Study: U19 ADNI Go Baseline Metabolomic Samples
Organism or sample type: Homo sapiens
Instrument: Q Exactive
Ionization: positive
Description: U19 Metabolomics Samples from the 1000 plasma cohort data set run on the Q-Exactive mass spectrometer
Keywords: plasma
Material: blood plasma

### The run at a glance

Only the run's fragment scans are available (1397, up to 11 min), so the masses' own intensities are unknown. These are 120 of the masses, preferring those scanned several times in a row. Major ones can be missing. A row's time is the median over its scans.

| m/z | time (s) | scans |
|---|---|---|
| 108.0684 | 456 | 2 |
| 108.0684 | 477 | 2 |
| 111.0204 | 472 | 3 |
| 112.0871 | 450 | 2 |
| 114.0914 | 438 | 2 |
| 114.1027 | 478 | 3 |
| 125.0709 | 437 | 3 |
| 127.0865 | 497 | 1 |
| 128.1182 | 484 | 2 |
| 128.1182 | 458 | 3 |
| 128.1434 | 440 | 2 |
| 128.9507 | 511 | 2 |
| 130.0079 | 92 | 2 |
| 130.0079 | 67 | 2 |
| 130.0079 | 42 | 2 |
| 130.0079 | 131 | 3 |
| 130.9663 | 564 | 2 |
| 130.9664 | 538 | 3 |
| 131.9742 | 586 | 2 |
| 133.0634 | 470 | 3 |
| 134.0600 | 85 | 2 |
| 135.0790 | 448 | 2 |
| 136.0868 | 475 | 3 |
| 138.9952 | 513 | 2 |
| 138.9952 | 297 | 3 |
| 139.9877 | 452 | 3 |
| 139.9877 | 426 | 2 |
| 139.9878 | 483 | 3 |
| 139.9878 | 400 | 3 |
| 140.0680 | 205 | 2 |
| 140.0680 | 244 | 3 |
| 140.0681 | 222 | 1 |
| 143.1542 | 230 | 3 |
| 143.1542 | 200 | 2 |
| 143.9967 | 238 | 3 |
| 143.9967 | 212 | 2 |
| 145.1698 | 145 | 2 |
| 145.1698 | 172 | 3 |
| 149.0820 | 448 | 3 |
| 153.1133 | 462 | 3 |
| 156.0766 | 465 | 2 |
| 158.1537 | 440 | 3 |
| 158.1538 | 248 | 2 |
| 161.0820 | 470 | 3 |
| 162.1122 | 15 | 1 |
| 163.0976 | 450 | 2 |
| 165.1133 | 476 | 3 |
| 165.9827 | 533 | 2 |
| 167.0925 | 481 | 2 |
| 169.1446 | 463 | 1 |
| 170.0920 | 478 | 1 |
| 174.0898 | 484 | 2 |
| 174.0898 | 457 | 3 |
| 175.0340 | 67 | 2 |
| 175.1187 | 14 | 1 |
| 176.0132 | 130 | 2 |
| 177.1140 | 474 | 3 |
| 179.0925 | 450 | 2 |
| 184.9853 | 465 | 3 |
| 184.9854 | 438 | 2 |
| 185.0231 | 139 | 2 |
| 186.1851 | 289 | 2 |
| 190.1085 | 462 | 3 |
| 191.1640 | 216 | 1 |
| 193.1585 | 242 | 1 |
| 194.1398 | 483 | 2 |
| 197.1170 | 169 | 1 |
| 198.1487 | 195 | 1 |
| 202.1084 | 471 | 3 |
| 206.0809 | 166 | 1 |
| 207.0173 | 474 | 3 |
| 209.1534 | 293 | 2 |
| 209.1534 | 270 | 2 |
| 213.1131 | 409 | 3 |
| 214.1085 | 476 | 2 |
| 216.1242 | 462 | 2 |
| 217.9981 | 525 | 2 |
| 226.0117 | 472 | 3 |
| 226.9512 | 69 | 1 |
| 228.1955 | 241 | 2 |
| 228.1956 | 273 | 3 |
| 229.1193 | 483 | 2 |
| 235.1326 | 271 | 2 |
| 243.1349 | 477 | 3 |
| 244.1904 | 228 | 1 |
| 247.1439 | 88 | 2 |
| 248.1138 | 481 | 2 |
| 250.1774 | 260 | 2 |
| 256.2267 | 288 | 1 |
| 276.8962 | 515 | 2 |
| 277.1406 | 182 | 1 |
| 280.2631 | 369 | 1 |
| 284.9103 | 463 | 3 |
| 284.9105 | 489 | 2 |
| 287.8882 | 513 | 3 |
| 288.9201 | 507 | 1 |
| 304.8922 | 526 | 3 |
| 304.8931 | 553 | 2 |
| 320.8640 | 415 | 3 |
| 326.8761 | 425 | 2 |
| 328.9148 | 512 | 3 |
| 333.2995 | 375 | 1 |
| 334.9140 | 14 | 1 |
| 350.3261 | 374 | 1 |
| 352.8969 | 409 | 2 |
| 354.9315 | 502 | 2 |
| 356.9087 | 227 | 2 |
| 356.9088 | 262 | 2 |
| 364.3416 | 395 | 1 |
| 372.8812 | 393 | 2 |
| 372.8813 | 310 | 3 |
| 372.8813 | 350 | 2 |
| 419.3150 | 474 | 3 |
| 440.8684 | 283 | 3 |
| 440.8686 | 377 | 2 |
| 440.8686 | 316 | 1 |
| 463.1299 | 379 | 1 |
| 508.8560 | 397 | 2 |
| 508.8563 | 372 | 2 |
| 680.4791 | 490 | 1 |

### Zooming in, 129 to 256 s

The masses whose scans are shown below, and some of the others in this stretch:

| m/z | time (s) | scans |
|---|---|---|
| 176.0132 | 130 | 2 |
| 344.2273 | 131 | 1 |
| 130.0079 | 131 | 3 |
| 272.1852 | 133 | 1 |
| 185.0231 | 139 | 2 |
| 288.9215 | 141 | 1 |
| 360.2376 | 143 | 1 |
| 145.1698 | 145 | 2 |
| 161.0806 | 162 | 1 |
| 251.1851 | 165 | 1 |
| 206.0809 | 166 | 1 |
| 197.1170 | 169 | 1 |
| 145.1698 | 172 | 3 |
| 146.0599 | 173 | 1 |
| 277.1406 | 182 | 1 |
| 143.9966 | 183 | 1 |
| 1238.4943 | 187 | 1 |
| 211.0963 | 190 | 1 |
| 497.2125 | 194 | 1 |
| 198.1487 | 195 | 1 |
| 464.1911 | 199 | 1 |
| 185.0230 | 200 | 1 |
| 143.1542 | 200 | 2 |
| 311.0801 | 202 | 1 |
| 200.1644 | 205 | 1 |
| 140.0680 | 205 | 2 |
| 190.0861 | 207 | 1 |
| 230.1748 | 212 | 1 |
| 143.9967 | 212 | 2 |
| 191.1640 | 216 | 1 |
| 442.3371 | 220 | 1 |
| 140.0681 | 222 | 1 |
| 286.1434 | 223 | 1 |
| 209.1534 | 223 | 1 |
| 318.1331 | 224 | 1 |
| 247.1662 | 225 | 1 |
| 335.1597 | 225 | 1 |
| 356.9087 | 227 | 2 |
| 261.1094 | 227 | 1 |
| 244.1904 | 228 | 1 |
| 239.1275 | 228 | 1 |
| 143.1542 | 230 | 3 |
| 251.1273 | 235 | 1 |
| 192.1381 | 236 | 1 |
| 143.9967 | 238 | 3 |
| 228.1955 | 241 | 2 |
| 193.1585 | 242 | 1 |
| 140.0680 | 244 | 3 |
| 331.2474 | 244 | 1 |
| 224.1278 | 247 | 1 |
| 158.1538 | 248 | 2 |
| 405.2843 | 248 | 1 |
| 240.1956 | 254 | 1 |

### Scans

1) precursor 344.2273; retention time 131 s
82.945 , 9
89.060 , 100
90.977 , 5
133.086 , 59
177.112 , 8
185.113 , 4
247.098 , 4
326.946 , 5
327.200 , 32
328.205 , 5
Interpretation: [M+NH4]+ of C14H30O8: heptaethylene glycol, OCCOCCOCCOCCOCCOCCOCCO. Confidence 0.94. Class: Organooxygen compounds.
Possible structures for C14H30O8 [M+NH4]+ (probability):
  heptaethylene glycol, OCCOCCOCCOCCOCCOCCOCCO 94%
  not listed 6%
Peak assignments:
  177.112 = C8H17O4+ from *CCOCCOCCOCCO
  133.086 = C6H13O3+ from *CCOCCOCCO
  89.060 = C4H9O2+ from *CCOCCO

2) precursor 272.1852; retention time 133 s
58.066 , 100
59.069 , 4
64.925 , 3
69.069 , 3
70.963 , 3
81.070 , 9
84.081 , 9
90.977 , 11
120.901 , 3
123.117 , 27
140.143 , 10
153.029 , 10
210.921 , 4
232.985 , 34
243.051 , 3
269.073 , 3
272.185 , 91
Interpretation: Likely formula C14H25NO4 ([M+H]+, ion C14H26NO4+). Confidence 0.98.
Possible structures for C14H25NO4 [M+H]+ (probability):
  CC1(C)CC(OC(=O)CCCC(=O)O)CC(C)(C)N1 40%
  COC(=O)CCC(=O)OC1CC(C)(C)NC(C)(C)C1 32%
  CC(CC(=O)OC1CC(C)(C)NC(C)(C)C1)C(=O)O 8%
  not listed 20%
Peak assignments:
  272.185 = C14H26NO4+ (precursor)
  140.143 = C9H18N+
  123.117 = C9H15+
  84.081 = C5H10N+
  81.070 = C6H9+
  58.066 = C3H8N+

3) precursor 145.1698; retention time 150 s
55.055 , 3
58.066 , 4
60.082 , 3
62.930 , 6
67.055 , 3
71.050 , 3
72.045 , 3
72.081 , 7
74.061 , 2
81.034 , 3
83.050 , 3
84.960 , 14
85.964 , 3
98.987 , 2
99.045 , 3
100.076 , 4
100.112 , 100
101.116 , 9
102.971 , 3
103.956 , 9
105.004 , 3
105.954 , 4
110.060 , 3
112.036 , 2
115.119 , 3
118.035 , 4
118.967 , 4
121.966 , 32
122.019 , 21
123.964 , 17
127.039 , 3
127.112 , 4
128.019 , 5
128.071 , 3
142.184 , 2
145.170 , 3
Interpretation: Likely formula C8H20N2 ([M+H]+, ion C8H21N2+). Confidence 0.91.
Possible structures for C8H20N2 [M+H]+ (probability):
  N,N'-diethylbutane-1,4-diamine, CCNCCCCNCC 27%
  not listed 73%
Peak assignments:
  145.170 = C8H21N2+ (precursor)
  100.112 = C6H14N+
  72.081 = C4H10N+
  58.066 = C3H8N+

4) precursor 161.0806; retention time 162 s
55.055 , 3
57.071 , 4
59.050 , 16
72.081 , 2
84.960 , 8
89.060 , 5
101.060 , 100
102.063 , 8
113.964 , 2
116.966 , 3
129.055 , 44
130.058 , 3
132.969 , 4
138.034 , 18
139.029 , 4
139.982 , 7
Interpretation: Likely formula C7H12O4 ([M+H]+, ion C7H13O4+). Confidence 0.99.
Possible structures for C7H12O4 [M+H]+ (probability):
  Dimethyl glutarate, COC(=O)CCCC(=O)OC 37%
  Methyl hexanedioate, COC(=O)CCCCC(=O)O 4%
  dimethyl 2-methylbutanedioate, COC(=O)CC(C)C(=O)OC 3%
  not listed 56%
Peak assignments:
  129.055 = C6H9O3+
  101.060 = C5H9O2+
  89.060 = C4H9O2+
  59.050 = C3H7O+
  57.071 = C4H9+

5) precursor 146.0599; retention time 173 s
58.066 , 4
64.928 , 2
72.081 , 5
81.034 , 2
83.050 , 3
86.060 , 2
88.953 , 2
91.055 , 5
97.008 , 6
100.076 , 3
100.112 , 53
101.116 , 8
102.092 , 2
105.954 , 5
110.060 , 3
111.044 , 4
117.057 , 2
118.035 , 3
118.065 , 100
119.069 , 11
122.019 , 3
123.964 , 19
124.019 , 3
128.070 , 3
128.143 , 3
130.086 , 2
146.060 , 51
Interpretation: Ion formula C9H8NO+; adduct and structure open. Confidence 1.00.
Peak assignments:
  146.060 = C9H8NO+ (precursor)
  118.065 = C8H8N+
  91.055 = C7H7+

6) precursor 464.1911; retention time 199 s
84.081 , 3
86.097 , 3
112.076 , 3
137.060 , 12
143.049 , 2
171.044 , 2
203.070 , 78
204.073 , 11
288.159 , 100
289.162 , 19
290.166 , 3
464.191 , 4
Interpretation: Likely formula C23H29NO9 ([M+H]+, ion C23H30NO9+). Confidence 0.97. Class: Organooxygen compounds.
Possible structures for C23H29NO9 [M+H]+ (probability):
  COc1cc(C=CC=CC(=O)N2CCCCC2)ccc1OC1OC(C(=O)O)C(O)C(O)C1O (in silico) 21%
  COc1ccc(C=CC=CC(=O)N2CCCCC2)cc1OC1OC(C(=O)O)C(O)C(O)C1O (in silico) 3%
  not listed 76%
Peak assignments:
  464.191 = C23H30NO9+ (precursor)
  288.159 = C17H22NO3+
  203.070 = C12H11O3+
  137.060 = C8H9O2+

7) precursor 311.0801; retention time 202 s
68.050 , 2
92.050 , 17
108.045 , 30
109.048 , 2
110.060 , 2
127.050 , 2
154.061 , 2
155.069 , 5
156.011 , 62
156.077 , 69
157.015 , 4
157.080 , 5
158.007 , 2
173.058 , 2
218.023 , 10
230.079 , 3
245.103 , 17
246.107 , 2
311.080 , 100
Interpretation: Level 2: Sulfadimethoxine | C12H14N4O4S | [M+H]+ | COc1cc(NS(=O)(=O)c2ccc(N)cc2)nc(OC)n1 Ambiguous: Sulfadoxine (COc1ncnc(NS(=O)(=O)c2ccc(N)cc2)c1OC) fits too.
Peak assignments:
  311.080 = C12H15N4O4S+ (precursor)
  245.103 = C12H13N4O2+
  218.023 = C6H8N3O4S+
  156.077 = C6H10N3O2+
  156.011 = C6H6NO2S+
  154.061 = C6H8N3O2+
  127.050 = C5H7N2O2+
  110.060 = C6H8NO+
  108.045 = C6H6NO+
  92.050 = C6H6N+

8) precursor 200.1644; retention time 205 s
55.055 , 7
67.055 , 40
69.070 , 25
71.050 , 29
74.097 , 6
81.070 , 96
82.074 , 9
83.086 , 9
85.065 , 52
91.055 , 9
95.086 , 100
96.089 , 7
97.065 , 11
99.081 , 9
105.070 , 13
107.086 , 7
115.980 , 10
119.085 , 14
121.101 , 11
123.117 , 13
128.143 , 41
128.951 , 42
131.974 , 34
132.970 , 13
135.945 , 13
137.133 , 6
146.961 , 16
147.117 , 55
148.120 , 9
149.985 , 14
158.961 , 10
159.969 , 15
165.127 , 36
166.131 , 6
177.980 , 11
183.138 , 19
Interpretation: Ion formula C11H22NO2+; adduct and structure open. Confidence 0.96.
Peak assignments:
  183.138 = C11H19O2+
  165.127 = C11H17O+
  147.117 = C11H15+
  137.133 = C10H17+
  123.117 = C9H15+
  121.101 = C9H13+
  119.085 = C9H11+
  107.086 = C8H11+
  105.070 = C8H9+
  99.081 = C6H11O+
  97.065 = C6H9O+
  95.086 = C7H11+
  91.055 = C7H7+
  85.065 = C5H9O+
  83.086 = C6H11+
  81.070 = C6H9+
  71.050 = C4H7O+
  69.070 = C5H9+
  67.055 = C5H7+
  55.055 = C4H7+

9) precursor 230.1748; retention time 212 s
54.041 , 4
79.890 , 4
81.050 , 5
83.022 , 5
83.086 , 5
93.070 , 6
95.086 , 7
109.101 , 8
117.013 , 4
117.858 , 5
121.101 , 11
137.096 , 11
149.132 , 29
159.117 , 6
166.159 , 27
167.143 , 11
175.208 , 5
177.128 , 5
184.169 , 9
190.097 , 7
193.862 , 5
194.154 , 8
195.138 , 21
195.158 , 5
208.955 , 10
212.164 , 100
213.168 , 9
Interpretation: Likely formula C12H23NO3 ([M+H]+, ion C12H24NO3+). Confidence 0.94.
Possible structures for C12H23NO3 [M+H]+ (probability):
  12-amino-12-oxododecanoic acid, NC(=O)CCCCCCCCCCC(=O)O (in silico) 21%
  not listed 79%
Peak assignments:
  212.164 = C12H22NO2+
  195.138 = C12H19O2+
  194.154 = C12H20NO+
  184.169 = C11H22NO+
  177.128 = C12H17O+
  167.143 = C11H19O+
  166.159 = C11H20N+
  159.117 = C12H15+
  149.132 = C11H17+
  137.096 = C9H13O+
  121.101 = C9H13+
  109.101 = C8H13+
  95.086 = C7H11+
  93.070 = C7H9+
  83.086 = C6H11+

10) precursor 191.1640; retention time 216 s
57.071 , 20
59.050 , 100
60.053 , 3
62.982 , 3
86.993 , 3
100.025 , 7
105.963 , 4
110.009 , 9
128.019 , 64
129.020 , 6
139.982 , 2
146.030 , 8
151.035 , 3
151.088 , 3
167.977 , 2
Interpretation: Likely formula C10H22O3 ([M+H]+, ion C10H23O3+). Confidence 0.92. Class: Organooxygen compounds.
Possible structures for C10H22O3 [M+H]+ (probability):
  1-(1-butoxypropan-2-yloxy)propan-2-ol, CCCCOCC(C)OCC(C)O 27%
  2-(2-butoxypropoxy)propan-1-ol, CCCCOC(C)COC(C)CO 5%
  3-(3-butoxypropoxy)propan-1-ol, CCCCOCCCOCCCO (in silico) 3%
  1-(2-butoxypropoxy)propan-2-ol, CCCCOC(C)COCC(C)O 3%
  not listed 62%
Peak assignments:
  59.050 = C3H7O+
  57.071 = C4H9+

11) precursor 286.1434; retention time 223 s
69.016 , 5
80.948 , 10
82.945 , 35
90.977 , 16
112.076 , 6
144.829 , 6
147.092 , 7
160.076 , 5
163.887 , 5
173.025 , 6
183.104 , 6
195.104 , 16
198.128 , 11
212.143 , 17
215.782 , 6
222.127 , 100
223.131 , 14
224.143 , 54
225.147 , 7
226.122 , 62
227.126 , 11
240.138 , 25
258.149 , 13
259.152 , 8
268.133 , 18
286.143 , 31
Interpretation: Likely formula C17H19NO3 ([M+H]+, ion C17H20NO3+). Confidence 0.88.
Peak assignments:
  286.143 = C17H20NO3+ (precursor)
  268.133 = C17H18NO2+
  258.149 = C16H20NO2+
  240.138 = C16H18NO+
  226.122 = C15H16NO+
  224.143 = C16H18N+
  222.127 = C16H16N+
  212.143 = C15H18N+
  198.128 = C14H16N+
  195.104 = C14H13N+•
  160.076 = C10H10NO+
  112.076 = C6H10NO+

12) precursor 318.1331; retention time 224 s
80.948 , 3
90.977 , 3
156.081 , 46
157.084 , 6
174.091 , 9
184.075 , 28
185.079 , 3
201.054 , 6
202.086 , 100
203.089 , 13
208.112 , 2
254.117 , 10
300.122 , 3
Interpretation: Likely formula C17H19NO5 ([M+H]+, ion C17H20NO5+). Confidence 0.99.
Possible structures for C17H19NO5 [M+H]+ (probability):
  CCC1(CC(=O)O)OCCc2c1[nH]c1c(CC(=O)O)cccc21 (in silico) 13%
  not listed 87%
Peak assignments:
  254.117 = C16H16NO2+
  202.086 = C12H12NO2+
  201.054 = C12H9O3+
  184.075 = C12H10NO+
  174.091 = C11H12NO+
  156.081 = C11H10N+

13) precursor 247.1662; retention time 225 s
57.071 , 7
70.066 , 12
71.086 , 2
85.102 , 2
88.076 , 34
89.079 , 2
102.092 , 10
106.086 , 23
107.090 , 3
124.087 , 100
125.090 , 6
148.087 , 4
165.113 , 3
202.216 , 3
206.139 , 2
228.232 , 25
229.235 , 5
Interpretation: Ion formula C12H19N6+; adduct and structure open. Confidence 0.97.
Peak assignments:
  124.087 = C6H10N3+
  70.066 = C4H8N+
  57.071 = C4H9+

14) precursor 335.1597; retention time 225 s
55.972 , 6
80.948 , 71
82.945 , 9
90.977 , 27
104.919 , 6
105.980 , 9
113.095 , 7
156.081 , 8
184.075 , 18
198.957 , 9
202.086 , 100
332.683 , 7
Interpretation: Appears at about the same time as scan 12, and the two masses fit one molecule, C17H19NO5, as [M+H]+ there and [M+NH4]+ here. That would make the ion C17H23N2O5+.
Peak assignments:
  202.086 = C12H12NO2+
  184.075 = C12H10NO+
  156.081 = C11H10N+
  113.095 = C7H13O+

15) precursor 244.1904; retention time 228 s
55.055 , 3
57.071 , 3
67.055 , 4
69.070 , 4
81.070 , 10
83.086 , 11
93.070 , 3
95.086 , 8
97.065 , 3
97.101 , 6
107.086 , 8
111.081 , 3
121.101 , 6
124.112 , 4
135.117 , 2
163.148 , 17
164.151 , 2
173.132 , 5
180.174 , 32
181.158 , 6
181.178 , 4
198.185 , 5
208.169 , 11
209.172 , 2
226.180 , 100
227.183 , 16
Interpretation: Likely formula C13H25NO3 ([M+H]+, ion C13H26NO3+). Confidence 0.98.
Possible structures for C13H25NO3 [M+H]+ (probability):
  13-amino-13-oxotridecanoic acid, NC(=O)CCCCCCCCCCCC(=O)O (in silico) 21%
  not listed 79%
Peak assignments:
  226.180 = C13H24NO2+
  208.169 = C13H22NO+
  198.185 = C12H24NO+
  181.158 = C12H21O+
  180.174 = C12H22N+
  173.132 = C13H17+
  163.148 = C12H19+
  121.101 = C9H13+
  107.086 = C8H11+
  97.101 = C7H13+
  95.086 = C7H11+
  83.086 = C6H11+
  81.070 = C6H9+

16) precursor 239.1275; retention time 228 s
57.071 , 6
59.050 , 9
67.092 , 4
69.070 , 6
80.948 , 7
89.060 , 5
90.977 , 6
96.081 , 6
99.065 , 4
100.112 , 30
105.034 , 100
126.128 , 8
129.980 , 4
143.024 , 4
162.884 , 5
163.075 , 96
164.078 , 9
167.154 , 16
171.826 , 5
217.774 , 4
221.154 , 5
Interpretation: Likely formula C13H18O4 ([M+H]+, ion C13H19O4+). Confidence 0.95.
Possible structures for C13H18O4 [M+H]+ (probability):
  1-(1-hydroxypropan-2-yloxy)propan-2-yl benzoate, CC(CO)OCC(C)OC(=O)c1ccccc1 5%
  3-(3-hydroxypropoxy)propyl benzoate, O=C(OCCCOCCCO)c1ccccc1 4%
  1-(2-hydroxypropoxy)propan-2-yl benzoate, CC(O)COCC(C)OC(=O)c1ccccc1 3%
  not listed 88%
Peak assignments:
  163.075 = C10H11O2+
  105.034 = C7H5O+
  89.060 = C4H9O2+
  69.070 = C5H9+
  59.050 = C3H7O+
  57.071 = C4H9+

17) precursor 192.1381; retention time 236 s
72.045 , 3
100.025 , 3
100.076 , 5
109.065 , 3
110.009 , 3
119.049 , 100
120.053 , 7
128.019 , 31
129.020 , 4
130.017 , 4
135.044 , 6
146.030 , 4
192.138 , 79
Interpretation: Ion formula C12H18NO+; adduct and structure open. Confidence 1.00.
Peak assignments:
  192.138 = C12H18NO+ (precursor)
  119.049 = C8H7O+
  100.076 = C5H10NO+

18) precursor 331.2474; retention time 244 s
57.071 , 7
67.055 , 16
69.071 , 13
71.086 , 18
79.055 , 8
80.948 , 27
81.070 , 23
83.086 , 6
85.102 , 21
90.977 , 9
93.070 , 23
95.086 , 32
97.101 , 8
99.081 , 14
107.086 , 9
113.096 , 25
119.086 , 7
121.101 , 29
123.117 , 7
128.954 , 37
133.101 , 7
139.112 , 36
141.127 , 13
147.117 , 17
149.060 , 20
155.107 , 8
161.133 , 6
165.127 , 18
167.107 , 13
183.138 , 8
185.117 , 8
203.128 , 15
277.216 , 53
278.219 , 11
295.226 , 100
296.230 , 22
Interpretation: Likely formula C18H34O5 ([M+H]+, ion C18H35O5+). Confidence 0.98.
Peak assignments:
  295.226 = C18H31O3+
  277.216 = C18H29O2+
  203.128 = C10H19O4+
  185.117 = C10H17O3+
  183.138 = C11H19O2+
  167.107 = C10H15O2+
  165.127 = C11H17O+
  161.133 = C12H17+
  155.107 = C9H15O2+
  149.060 = C9H9O2+
  147.117 = C11H15+
  141.127 = C9H17O+
  139.112 = C9H15O+
  133.101 = C10H13+
  123.117 = C9H15+
  121.101 = C9H13+
  119.086 = C9H11+
  113.096 = C7H13O+
  107.086 = C8H11+
  99.081 = C6H11O+
  97.101 = C7H13+
  95.086 = C7H11+
  93.070 = C7H9+
  85.102 = C6H13+
  83.086 = C6H11+
  81.070 = C6H9+
  79.055 = C6H7+
  71.086 = C5H11+
  69.071 = C5H9+
  67.055 = C5H7+
  57.071 = C4H9+

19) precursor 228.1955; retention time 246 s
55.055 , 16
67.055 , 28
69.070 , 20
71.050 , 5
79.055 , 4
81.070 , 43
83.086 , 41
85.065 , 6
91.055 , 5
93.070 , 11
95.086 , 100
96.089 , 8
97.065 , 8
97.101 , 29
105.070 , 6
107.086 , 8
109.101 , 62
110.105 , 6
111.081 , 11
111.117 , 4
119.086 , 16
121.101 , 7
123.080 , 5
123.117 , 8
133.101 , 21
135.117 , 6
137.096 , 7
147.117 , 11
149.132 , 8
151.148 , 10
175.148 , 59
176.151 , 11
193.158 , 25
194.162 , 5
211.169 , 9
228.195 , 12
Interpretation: Ion formula C13H26NO2+; adduct and structure open. Confidence 1.00.
Peak assignments:
  228.195 = C13H26NO2+ (precursor)
  211.169 = C13H23O2+
  193.158 = C13H21O+
  175.148 = C13H19+
  151.148 = C11H19+
  149.132 = C11H17+
  147.117 = C11H15+
  135.117 = C10H15+
  133.101 = C10H13+
  123.117 = C9H15+
  123.080 = C8H11O+
  121.101 = C9H13+
  119.086 = C9H11+
  111.117 = C8H15+
  111.081 = C7H11O+
  109.101 = C8H13+
  107.086 = C8H11+
  105.070 = C8H9+
  97.101 = C7H13+
  97.065 = C6H9O+
  95.086 = C7H11+
  93.070 = C7H9+
  91.055 = C7H7+
  85.065 = C5H9O+
  83.086 = C6H11+
  81.070 = C6H9+
  79.055 = C6H7+
  71.050 = C4H7O+
  69.070 = C5H9+
  67.055 = C5H7+
  55.055 = C4H7+

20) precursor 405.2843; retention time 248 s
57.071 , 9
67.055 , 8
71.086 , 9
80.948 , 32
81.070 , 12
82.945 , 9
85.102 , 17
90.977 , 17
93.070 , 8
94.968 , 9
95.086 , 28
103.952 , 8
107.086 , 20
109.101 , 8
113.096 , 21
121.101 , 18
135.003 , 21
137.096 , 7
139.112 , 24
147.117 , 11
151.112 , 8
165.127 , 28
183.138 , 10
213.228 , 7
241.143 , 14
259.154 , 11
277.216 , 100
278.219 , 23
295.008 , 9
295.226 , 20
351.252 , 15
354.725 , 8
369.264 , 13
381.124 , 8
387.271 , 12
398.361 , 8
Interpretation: Likely formula C21H40O7 ([M+H]+, ion C21H41O7+). Confidence 0.95.
Peak assignments:
  369.264 = C21H37O5+
  295.226 = C18H31O3+
  277.216 = C18H29O2+
  259.154 = C13H23O5+
  183.138 = C11H19O2+
  165.127 = C11H17O+
  151.112 = C10H15O+
  147.117 = C11H15+
  139.112 = C9H15O+
  137.096 = C9H13O+
  121.101 = C9H13+
  113.096 = C7H13O+
  109.101 = C8H13+
  107.086 = C8H11+
  95.086 = C7H11+
  93.070 = C7H9+
  85.102 = C6H13+
  81.070 = C6H9+
  71.086 = C5H11+
  67.055 = C5H7+
  57.071 = C4H9+

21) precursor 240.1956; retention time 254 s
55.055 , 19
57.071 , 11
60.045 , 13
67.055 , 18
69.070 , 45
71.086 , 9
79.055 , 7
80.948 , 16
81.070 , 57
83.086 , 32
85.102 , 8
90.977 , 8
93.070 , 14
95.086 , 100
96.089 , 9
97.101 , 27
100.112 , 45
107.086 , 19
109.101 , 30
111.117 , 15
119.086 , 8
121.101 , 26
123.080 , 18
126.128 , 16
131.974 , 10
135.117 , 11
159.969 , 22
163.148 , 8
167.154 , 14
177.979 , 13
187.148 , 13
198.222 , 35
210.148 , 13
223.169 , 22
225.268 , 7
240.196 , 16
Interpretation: Ion formula C14H26NO2+; adduct and structure open. Confidence 0.99.
Peak assignments:
  240.196 = C14H26NO2+ (precursor)
  223.169 = C14H23O2+
  210.148 = C12H20NO2+
  187.148 = C14H19+
  163.148 = C12H19+
  135.117 = C10H15+
  123.080 = C8H11O+
  121.101 = C9H13+
  119.086 = C9H11+
  111.117 = C8H15+
  109.101 = C8H13+
  107.086 = C8H11+
  97.101 = C7H13+
  95.086 = C7H11+
  93.070 = C7H9+
  85.102 = C6H13+
  83.086 = C6H11+
  81.070 = C6H9+
  79.055 = C6H7+
  71.086 = C5H11+
  69.070 = C5H9+
  67.055 = C5H7+
  57.071 = C4H9+
  55.055 = C4H7+

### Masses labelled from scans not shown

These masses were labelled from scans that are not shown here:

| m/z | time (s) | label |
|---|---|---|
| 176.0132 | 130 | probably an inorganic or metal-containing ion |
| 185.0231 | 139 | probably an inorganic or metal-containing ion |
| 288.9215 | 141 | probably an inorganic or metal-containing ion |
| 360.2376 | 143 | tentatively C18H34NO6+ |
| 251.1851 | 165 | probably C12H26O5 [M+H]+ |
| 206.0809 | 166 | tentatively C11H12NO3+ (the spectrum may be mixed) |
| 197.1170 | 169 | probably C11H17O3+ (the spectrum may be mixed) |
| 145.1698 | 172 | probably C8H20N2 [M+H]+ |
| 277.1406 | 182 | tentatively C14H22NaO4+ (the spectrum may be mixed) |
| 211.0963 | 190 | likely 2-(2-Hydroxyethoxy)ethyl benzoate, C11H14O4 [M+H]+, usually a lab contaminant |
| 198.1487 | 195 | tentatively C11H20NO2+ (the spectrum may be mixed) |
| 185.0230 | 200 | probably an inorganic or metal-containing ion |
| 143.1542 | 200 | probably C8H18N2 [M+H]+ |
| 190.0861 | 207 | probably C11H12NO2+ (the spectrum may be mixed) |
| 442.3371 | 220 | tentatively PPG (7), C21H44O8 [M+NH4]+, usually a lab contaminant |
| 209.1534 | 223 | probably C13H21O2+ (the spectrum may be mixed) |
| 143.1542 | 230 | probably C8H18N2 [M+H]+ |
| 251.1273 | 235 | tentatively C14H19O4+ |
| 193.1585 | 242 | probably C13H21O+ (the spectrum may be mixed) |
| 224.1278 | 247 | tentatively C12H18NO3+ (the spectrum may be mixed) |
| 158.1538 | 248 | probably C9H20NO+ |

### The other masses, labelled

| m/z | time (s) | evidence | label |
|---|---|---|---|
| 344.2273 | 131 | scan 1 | heptaethylene glycol, C14H30O8 [M+NH4]+, usually a lab contaminant |
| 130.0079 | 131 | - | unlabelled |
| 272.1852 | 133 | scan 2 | probably C14H25NO4 [M+H]+ |
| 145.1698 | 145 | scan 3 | probably C8H20N2 [M+H]+ |
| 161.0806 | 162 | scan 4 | probably C7H12O4 [M+H]+ |
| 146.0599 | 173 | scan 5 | C9H8NO+ |
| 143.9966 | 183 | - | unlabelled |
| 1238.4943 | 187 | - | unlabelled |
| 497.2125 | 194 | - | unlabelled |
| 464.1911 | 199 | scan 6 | probably C23H29NO9 [M+H]+ |
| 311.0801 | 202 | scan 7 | putatively Sulfadimethoxine or an isomer, C12H14N4O4S [M+H]+, often an added standard |
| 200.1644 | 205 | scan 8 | C11H22NO2+ |
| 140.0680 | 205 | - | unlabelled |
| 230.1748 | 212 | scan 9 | probably C12H23NO3 [M+H]+ |
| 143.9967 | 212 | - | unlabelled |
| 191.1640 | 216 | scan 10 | probably C10H22O3 [M+H]+ |
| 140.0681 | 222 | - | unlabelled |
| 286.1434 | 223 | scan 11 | probably C17H19NO3 [M+H]+ |
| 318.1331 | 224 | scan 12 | probably C17H19NO5 [M+H]+ |
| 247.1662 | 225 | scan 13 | C12H19N6+ |
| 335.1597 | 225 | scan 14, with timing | probably [M+NH4]+ of the molecule that gives 318.1331 (C17H19NO5) |
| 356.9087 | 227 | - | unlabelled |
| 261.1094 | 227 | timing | probably [M+Na]+ of the molecule that gives 239.1275 (C13H18O4) |
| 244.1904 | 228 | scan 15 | probably C13H25NO3 [M+H]+ |
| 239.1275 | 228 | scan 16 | probably C13H18O4 [M+H]+ |
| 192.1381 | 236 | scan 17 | C12H18NO+ |
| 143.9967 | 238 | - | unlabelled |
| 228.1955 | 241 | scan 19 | C13H26NO2+ |
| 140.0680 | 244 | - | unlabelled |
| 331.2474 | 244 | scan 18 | probably C18H34O5 [M+H]+ |
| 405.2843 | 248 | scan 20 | probably C21H40O7 [M+H]+ |
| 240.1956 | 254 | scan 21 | C14H26NO2+ |

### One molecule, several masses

- At 224 s, 2 masses probably come from one molecule, C17H19NO5: 318.1331 [M+H]+ and 335.1597 [M+NH4]+.
- At 228 s, 2 masses probably come from one molecule, C13H18O4: 239.1275 [M+H]+ and 261.1094 [M+Na]+.